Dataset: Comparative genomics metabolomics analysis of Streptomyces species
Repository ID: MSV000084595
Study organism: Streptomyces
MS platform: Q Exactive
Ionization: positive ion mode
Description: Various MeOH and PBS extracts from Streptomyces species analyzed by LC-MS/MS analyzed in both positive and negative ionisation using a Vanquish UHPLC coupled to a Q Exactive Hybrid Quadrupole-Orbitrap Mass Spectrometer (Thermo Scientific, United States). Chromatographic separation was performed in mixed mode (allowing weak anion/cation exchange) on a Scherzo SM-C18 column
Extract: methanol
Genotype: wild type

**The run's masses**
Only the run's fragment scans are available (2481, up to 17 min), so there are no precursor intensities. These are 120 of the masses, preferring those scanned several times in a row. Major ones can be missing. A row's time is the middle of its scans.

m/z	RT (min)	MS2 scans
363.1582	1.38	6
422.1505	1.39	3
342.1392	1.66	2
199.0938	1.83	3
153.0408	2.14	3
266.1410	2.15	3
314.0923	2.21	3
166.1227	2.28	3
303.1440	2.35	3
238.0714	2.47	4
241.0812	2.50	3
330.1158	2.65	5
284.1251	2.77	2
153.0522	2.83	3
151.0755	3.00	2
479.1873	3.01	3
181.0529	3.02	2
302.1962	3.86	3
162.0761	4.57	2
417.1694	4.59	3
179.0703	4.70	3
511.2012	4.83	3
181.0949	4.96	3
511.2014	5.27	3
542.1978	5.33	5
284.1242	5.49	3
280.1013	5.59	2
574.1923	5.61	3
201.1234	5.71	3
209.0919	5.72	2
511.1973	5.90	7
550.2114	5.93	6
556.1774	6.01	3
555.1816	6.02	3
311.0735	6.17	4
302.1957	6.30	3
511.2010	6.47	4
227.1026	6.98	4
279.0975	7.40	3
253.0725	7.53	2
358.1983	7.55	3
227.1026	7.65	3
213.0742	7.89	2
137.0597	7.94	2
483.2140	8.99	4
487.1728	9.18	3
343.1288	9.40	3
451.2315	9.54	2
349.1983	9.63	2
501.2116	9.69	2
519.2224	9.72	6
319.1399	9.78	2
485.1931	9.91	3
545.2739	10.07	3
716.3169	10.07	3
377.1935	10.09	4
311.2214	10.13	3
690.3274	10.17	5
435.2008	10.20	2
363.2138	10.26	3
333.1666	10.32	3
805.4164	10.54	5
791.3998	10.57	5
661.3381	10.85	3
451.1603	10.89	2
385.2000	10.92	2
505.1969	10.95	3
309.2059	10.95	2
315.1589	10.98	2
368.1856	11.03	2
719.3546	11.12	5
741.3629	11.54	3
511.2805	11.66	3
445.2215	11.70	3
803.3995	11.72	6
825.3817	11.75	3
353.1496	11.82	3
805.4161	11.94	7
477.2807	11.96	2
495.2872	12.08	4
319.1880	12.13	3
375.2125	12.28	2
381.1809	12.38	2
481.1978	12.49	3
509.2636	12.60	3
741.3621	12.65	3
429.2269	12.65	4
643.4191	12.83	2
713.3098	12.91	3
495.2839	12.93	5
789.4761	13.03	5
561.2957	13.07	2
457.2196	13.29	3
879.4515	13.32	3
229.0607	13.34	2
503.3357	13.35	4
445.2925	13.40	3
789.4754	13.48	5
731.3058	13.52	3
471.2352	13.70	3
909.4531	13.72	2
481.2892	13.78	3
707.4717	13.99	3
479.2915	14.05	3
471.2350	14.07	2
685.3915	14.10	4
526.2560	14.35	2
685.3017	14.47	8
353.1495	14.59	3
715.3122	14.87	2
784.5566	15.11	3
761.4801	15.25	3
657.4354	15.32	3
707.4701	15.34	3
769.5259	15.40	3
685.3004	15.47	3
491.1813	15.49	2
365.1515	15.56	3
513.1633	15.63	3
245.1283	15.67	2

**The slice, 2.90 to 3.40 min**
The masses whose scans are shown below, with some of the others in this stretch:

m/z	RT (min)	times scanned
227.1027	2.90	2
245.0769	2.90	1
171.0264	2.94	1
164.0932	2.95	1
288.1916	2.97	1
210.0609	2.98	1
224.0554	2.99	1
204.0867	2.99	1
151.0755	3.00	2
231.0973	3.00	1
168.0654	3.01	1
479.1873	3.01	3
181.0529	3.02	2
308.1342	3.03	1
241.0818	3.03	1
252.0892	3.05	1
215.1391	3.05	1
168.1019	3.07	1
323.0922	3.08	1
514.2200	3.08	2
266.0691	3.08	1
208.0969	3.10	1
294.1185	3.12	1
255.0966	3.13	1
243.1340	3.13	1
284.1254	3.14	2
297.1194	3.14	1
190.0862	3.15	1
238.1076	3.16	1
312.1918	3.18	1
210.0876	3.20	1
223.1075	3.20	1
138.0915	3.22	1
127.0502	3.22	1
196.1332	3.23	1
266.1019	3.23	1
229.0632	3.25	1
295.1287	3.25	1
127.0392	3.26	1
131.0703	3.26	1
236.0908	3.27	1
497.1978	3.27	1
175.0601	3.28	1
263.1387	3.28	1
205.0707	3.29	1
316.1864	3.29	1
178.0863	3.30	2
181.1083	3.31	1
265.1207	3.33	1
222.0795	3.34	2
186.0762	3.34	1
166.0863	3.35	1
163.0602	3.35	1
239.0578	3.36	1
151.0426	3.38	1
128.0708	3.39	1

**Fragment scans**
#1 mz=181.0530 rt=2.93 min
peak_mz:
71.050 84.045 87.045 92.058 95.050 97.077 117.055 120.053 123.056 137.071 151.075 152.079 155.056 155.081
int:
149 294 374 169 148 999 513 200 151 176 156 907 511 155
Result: Tentative composition C6H13O4S+. The call may need more than this one scan. Some main peaks are unassigned, so the spectrum may be mixed.

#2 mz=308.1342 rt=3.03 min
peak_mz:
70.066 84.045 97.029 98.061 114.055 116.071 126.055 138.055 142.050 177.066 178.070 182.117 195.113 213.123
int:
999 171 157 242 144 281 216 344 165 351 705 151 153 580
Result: Ion C12H22NO8+, likely [M+H]+ of C12H21NO8; structure open. (p = 0.88). Likely class: Organooxygen compounds. Another ion of the same compound would help confirm this.
Peak assignments: 70.066 C4H8N+; 84.045 C4H6NO+; 97.029 C5H5O2+; 98.061 C5H8NO+; 114.055 C5H8NO2+; 116.071 C5H10NO2+; 126.055 C6H8NO2+; 138.055 C7H8NO2+; 142.050 C6H8NO3+; 182.117 C10H16NO2+

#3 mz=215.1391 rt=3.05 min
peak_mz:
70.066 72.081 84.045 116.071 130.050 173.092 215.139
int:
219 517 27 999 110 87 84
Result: Ion C10H19N2O3+, likely [M+H]+ of C10H18N2O3; structure open. (p = 0.96). Likely class: Carboxylic acids and derivatives.
Peak assignments: 70.066 C4H8N+; 72.081 C4H10N+; 116.071 C5H10NO2+; 130.050 C5H8NO3+; 173.092 C7H13N2O3+; 215.139 C10H19N2O3+ precursor

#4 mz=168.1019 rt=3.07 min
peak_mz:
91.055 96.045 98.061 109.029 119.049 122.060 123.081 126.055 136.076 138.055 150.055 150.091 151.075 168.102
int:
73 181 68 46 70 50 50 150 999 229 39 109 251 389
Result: Ion C9H14NO2+, likely [M+H]+ of C9H13NO2; structure open. (p = 0.85).
Peak assignments: 91.055 C7H7+; 96.045 C5H6NO+; 98.061 C5H8NO+; 109.029 C6H5O2+; 119.049 C8H7O+; 122.060 C7H8NO+; 123.081 C8H11O+; 126.055 C6H8NO2+; 136.076 C8H10NO+; 138.055 C7H8NO2+; 150.091 C9H12NO+; 151.075 C9H11O2+; 168.102 C9H14NO2+ precursor
Structure candidates for C9H13NO2 [M+H]+, most likely first: 3-methoxytyramine, COc1cc(CCN)ccc1O: 0.12; something else: 0.88

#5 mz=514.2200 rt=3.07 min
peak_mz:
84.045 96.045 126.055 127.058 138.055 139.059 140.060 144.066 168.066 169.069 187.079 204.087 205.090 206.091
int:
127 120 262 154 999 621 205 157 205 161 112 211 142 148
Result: By mass alone: 168.066 C8H10NO3+, 144.066 C6H10NO3+, 138.055 C7H8NO2+, 126.055 C6H8NO2+, 96.045 C5H6NO+, 84.045 C4H6NO+. No formula scored well. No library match.

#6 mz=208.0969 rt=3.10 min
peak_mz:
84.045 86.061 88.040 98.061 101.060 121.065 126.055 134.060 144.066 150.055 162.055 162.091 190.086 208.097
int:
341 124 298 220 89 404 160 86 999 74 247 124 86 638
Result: Composition C11H14NO3+; not identified further. (p = 0.98).
Peak assignments: 84.045 C4H6NO+; 86.061 C4H8NO+; 88.040 C3H6NO2+; 98.061 C5H8NO+; 101.060 C5H9O2+; 121.065 C8H9O+; 126.055 C6H8NO2+; 134.060 C8H8NO+; 144.066 C6H10NO3+; 150.055 C8H8NO2+; 162.055 C9H8NO2+; 162.091 C10H12NO+; 190.086 C11H12NO2+; 208.097 C11H14NO3+ precursor

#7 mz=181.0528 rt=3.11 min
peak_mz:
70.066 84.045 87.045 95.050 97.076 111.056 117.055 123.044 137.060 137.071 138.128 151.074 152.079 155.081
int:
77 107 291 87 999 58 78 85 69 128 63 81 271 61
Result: Tentative composition C6H13O4S+. The call may need more than this one scan. Some main peaks are unassigned, so the spectrum may be mixed.

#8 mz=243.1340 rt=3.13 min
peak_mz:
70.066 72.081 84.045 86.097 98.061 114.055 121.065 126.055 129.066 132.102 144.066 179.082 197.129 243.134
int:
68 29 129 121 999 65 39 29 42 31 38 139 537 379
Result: Ion C11H19N2O4+, likely [M+H]+ of C11H18N2O4; structure open. (p = 0.91). Likely class: Carboxylic acids and derivatives.
Peak assignments: 70.066 C4H8N+; 84.045 C4H6NO+; 86.097 C5H12N+; 98.061 C5H8NO+; 114.055 C5H8NO2+; 129.066 C5H9N2O2+; 179.082 C9H11N2O2+; 197.129 C10H17N2O2+; 243.134 C11H19N2O4+ precursor
Structure candidates for C11H18N2O4 [M+H]+, most likely first: CC(C)C(NC(=O)CN1CCCC1=O)C(=O)O: 0.08; CC(C)C(NC(=O)C1CCCN1C=O)C(=O)O (in silico): 0.05; something else: 0.87

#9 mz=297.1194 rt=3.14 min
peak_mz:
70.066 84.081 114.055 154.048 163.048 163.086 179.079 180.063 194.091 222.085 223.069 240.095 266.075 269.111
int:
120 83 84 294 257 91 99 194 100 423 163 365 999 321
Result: By mass alone: 163.086 C9H11N2O+, 114.055 C5H8NO2+, 84.081 C5H10N+. No formula scored well. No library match.

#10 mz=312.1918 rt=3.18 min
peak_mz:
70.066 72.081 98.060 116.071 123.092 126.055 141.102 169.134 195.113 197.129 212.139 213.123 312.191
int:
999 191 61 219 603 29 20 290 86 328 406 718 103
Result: Val-pro-pro, CC(C)C(N)C(=O)N1CCCC1C(=O)N1CCCC1C(=O)O or a close isomer (C15H25N3O4, [M+H]+). (p = 0.95). Likely class: Polypeptides.
Peak assignments: 70.066 C4H8N+; 72.081 C4H10N+; 98.060 C5H8NO+; 116.071 C5H10NO2+; 123.092 C7H11N2+; 169.134 C9H17N2O+; 195.113 C10H15N2O2+; 197.129 C10H17N2O2+; 212.139 C10H18N3O2+; 213.123 C10H17N2O3+; 312.191 C15H26N3O4+ precursor

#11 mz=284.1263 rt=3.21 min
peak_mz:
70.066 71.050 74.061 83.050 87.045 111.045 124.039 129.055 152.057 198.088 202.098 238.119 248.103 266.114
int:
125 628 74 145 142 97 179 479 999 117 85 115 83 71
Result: By mass alone: 129.055 C6H9O3+, 124.039 C6H6NO2+, 111.045 C6H7O2+, 87.045 C4H7O2+, 83.050 C5H7O+. No formula scored well. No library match.

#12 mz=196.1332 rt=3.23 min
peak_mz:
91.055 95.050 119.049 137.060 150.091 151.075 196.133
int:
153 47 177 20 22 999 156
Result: Composition C11H18NO2+; not identified further. (p = 1.00). Likely class: Phenols.
Peak assignments: 91.055 C7H7+; 95.050 C6H7O+; 119.049 C8H7O+; 151.075 C9H11O2+; 196.133 C11H18NO2+ precursor

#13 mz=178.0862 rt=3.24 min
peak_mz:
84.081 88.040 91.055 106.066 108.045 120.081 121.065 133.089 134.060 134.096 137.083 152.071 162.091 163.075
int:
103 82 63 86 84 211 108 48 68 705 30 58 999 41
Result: Composition C10H12NO2+; not identified further.

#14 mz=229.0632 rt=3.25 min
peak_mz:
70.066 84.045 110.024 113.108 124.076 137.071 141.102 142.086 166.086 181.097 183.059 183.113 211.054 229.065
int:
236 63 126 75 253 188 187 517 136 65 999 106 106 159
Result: Composition C9H13N2O3S+; not identified further. (p = 0.95). Likely class: Carboxylic acids and derivatives.
Peak assignments: 70.066 C4H8N+; 84.045 C4H6NO+; 110.024 C5H4NO2+; 113.108 C6H13N2+; 124.076 C7H10NO+; 137.071 C7H9N2O+; 141.102 C7H13N2O+; 142.086 C7H12NO2+; 166.086 C9H12NO2+; 181.097 C9H13N2O2+; 183.059 C8H11N2OS+; 211.054 C9H11N2O2S+; 229.065 C9H13N2O3S+ precursor

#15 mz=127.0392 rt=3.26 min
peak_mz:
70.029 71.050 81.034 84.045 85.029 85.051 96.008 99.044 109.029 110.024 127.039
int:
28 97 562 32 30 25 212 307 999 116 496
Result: Composition C6H7O3+; not identified further. (p = 1.00).
Peak assignments: 71.050 C4H7O+; 81.034 C5H5O+; 99.044 C5H7O2+; 109.029 C6H5O2+; 127.039 C6H7O3+ precursor

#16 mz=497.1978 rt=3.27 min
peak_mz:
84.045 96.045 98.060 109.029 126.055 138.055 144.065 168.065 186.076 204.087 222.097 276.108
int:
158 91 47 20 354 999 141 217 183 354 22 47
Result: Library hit: (NAG)(NAM)-None; C19H32N2O13; [M+H]+; CC(=O)NC1C(OC2C(CO)OC(O)C(NC(C)=O)C2OC(C)C(=O)O)OC(CO)C(O)C1O. Regioisomers cannot be ruled out by MS2. (Organic oxygen compounds / Organooxygen compounds).
Peak assignments: 84.045 C4H6NO+; 98.060 C5H8NO+; 126.055 C6H8NO2+; 138.055 C7H8NO2+; 144.065 C6H10NO3+; 168.065 C8H10NO3+; 186.076 C8H12NO4+; 204.087 C8H14NO5+ HexNAc oxonium; 276.108 C11H18NO7+

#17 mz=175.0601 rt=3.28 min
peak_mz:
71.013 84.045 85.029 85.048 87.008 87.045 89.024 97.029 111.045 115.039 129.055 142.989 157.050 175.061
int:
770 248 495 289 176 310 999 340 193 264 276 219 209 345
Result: Composition C7H11O5+; not identified further. (p = 0.99).
Peak assignments: 71.013 C3H3O2+; 85.029 C4H5O2+; 87.008 C3H3O3+; 87.045 C4H7O2+; 89.024 C3H5O3+; 97.029 C5H5O2+; 111.045 C6H7O2+; 115.039 C5H7O3+; 129.055 C6H9O3+; 157.050 C7H9O4+; 175.061 C7H11O5+ precursor

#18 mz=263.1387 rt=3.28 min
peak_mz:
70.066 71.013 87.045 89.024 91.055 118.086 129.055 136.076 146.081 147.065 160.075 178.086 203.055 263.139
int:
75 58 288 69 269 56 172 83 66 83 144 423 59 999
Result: By mass alone: 136.076 C8H10NO+, 129.055 C6H9O3+, 118.086 C5H12NO2+, 91.055 C7H7+, 89.024 C3H5O3+, 87.045 C4H7O2+. Possible markers: 136.076 (tyrosine immonium), 91.055 (benzyl or tropylium). Ranked ion formulas (unconfirmed): C14H19N2O3+ 0.37. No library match.

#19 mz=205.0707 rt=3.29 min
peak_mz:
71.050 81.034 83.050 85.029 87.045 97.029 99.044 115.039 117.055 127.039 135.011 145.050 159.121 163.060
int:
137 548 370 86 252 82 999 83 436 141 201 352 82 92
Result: Composition C8H13O6+; not identified further. (p = 1.00).
Peak assignments: 71.050 C4H7O+; 81.034 C5H5O+; 83.050 C5H7O+; 85.029 C4H5O2+; 87.045 C4H7O2+; 97.029 C5H5O2+; 99.044 C5H7O2+; 115.039 C5H7O3+; 117.055 C5H9O3+; 127.039 C6H7O3+; 145.050 C6H9O4+; 163.060 C6H11O5+

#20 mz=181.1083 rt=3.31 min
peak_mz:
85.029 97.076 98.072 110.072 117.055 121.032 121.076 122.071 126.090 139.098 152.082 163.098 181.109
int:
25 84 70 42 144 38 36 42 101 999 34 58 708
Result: Composition C8H13N4O+; not identified further. (p = 1.00).
Peak assignments: 97.076 C5H9N2+; 98.072 C4H8N3+; 110.072 C5H8N3+; 122.071 C6H8N3+; 139.098 C6H11N4+; 163.098 C8H11N4+; 181.109 C8H13N4O+ precursor

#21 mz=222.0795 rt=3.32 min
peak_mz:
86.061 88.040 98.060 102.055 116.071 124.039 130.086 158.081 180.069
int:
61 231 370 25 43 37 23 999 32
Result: Composition C8H16NO4S+; not identified further. (p = 1.00). Likely class: Carboxylic acids and derivatives.
Peak assignments: 86.061 C4H8NO+; 88.040 C3H6NO2+; 98.060 C5H8NO+; 116.071 C5H10NO2+; 158.081 C7H12NO3+

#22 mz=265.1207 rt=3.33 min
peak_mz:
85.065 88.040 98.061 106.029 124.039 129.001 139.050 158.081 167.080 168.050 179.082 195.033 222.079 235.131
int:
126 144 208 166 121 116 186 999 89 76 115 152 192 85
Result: By mass alone: 158.081 C7H12NO3+, 98.061 C5H8NO+, 88.040 C3H6NO2+. No formula scored well. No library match.

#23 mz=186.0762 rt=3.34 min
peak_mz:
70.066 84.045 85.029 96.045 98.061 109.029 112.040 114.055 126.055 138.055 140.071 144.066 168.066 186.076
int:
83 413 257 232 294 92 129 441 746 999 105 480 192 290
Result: Composition C8H12NO4+; not identified further. (p = 1.00).
Peak assignments: 70.066 C4H8N+; 84.045 C4H6NO+; 85.029 C4H5O2+; 96.045 C5H6NO+; 98.061 C5H8NO+; 109.029 C6H5O2+; 112.040 C5H6NO2+; 114.055 C5H8NO2+; 126.055 C6H8NO2+; 138.055 C7H8NO2+; 140.071 C7H10NO2+; 144.066 C6H10NO3+; 168.066 C8H10NO3+; 186.076 C8H12NO4+ precursor

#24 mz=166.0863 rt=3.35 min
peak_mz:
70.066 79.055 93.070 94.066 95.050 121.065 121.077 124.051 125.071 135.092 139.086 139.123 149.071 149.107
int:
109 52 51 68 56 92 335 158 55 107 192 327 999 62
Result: Ion C9H12NO2+, likely [M+H]+ of C9H11NO2; structure open. Some main peaks are unassigned, so the spectrum may be mixed.

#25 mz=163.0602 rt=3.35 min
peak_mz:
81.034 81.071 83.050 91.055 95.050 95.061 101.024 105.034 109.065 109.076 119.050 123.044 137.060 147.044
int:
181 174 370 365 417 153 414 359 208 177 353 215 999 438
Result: Composition C6H11O5+; not identified further. This scan alone may not settle the call. Some main peaks are unassigned, so the spectrum may be mixed.

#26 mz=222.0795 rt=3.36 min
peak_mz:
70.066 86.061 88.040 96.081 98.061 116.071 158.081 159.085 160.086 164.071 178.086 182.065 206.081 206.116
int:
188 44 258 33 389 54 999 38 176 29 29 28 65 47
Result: Ion C8H16NO4S+, likely [M+H]+ of C8H15NO4S; structure open. (p = 0.93). Likely class: Carboxylic acids and derivatives.
Peak assignments: 70.066 C4H8N+; 86.061 C4H8NO+; 88.040 C3H6NO2+; 98.061 C5H8NO+; 116.071 C5H10NO2+; 158.081 C7H12NO3+

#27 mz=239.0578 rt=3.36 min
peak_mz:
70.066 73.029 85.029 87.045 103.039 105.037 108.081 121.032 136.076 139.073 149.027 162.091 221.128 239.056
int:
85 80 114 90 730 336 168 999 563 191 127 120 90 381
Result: By mass alone: 136.076 C8H10NO+, 108.081 C7H10N+, 103.039 C4H7O3+, 87.045 C4H7O2+. Possible markers: 136.076 (tyrosine immonium). No formula scored well. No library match.

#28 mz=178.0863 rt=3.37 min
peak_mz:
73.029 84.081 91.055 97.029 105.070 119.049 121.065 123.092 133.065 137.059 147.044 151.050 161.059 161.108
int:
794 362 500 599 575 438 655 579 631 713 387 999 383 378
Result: Composition C10H12NO2+; not identified further. (p = 0.91).
Peak assignments: 73.029 C3H5O2+; 91.055 C7H7+; 97.029 C5H5O2+; 105.070 C8H9+; 119.049 C8H7O+; 121.065 C8H9O+; 133.065 C9H9O+; 137.059 C8H9O2+; 147.044 C9H7O2+; 161.059 C10H9O2+

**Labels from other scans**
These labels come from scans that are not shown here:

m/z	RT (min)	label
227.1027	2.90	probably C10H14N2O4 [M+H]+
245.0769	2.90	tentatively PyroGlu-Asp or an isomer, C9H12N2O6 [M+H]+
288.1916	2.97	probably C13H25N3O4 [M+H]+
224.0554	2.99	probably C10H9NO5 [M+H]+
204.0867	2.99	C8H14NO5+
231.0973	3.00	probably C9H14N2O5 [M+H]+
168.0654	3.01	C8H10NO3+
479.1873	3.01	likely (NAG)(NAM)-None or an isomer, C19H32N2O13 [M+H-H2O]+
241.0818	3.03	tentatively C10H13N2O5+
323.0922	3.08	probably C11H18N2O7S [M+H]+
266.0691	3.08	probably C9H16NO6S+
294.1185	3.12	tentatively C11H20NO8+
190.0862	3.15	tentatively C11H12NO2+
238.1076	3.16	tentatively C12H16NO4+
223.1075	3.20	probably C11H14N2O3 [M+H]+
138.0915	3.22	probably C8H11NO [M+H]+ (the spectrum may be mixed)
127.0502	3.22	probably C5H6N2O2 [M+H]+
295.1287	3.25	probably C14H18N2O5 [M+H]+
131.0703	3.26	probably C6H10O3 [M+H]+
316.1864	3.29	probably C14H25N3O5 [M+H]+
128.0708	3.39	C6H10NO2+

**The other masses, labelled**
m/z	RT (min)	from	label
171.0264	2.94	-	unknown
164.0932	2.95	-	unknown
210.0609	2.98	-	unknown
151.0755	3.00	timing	probably [M+H-NH3]+ of the molecule that gives 168.1019 (C9H13NO2)
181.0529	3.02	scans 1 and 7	tentatively C6H13O4S+ (the spectrum may be mixed)
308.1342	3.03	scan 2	probably C12H21NO8 [M+H]+
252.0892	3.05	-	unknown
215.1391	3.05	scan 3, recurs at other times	probably C10H18N2O3 [M+H]+ (perhaps background, or a peak's tail)
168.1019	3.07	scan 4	probably C9H13NO2 [M+H]+
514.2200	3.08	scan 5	unknown
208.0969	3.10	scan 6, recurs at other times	C11H14NO3+ (perhaps background, or a peak's tail)
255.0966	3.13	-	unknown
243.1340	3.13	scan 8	probably C11H18N2O4 [M+H]+
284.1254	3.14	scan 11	unknown
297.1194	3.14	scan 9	unknown
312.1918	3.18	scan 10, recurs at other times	Val-pro-pro or an isomer, C15H25N3O4 [M+H]+ (perhaps background, or a peak's tail)
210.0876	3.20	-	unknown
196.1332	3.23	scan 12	C11H18NO2+
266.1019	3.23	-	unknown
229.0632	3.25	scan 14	C9H13N2O3S+
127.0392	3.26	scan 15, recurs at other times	C6H7O3+ (perhaps background, or a peak's tail)
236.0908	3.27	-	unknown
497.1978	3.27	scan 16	putatively (NAG)(NAM)-None, C19H32N2O13 [M+H]+
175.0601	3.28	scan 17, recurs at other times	C7H11O5+ (perhaps background, or a peak's tail)
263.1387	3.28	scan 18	unknown
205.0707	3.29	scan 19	C8H13O6+
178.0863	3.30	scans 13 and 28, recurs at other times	probably C10H12NO2+ (perhaps background, or a peak's tail)
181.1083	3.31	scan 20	C8H13N4O+
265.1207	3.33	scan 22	unknown
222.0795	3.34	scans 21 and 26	probably C8H15NO4S [M+H]+
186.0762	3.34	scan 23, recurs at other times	C8H12NO4+ (perhaps background, or a peak's tail)
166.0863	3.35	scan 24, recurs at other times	probably C9H11NO2 [M+H]+ (the spectrum may be mixed) (perhaps background, or a peak's tail)
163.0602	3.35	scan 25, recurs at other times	probably C6H11O5+ (the spectrum may be mixed) (perhaps background, or a peak's tail)
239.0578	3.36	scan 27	unknown
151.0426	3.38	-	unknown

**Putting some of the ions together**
- At 3.07 min, 2 masses probably come from one molecule, C9H13NO2: 168.1019 [M+H]+ and 151.0755 [M+H-NH3]+.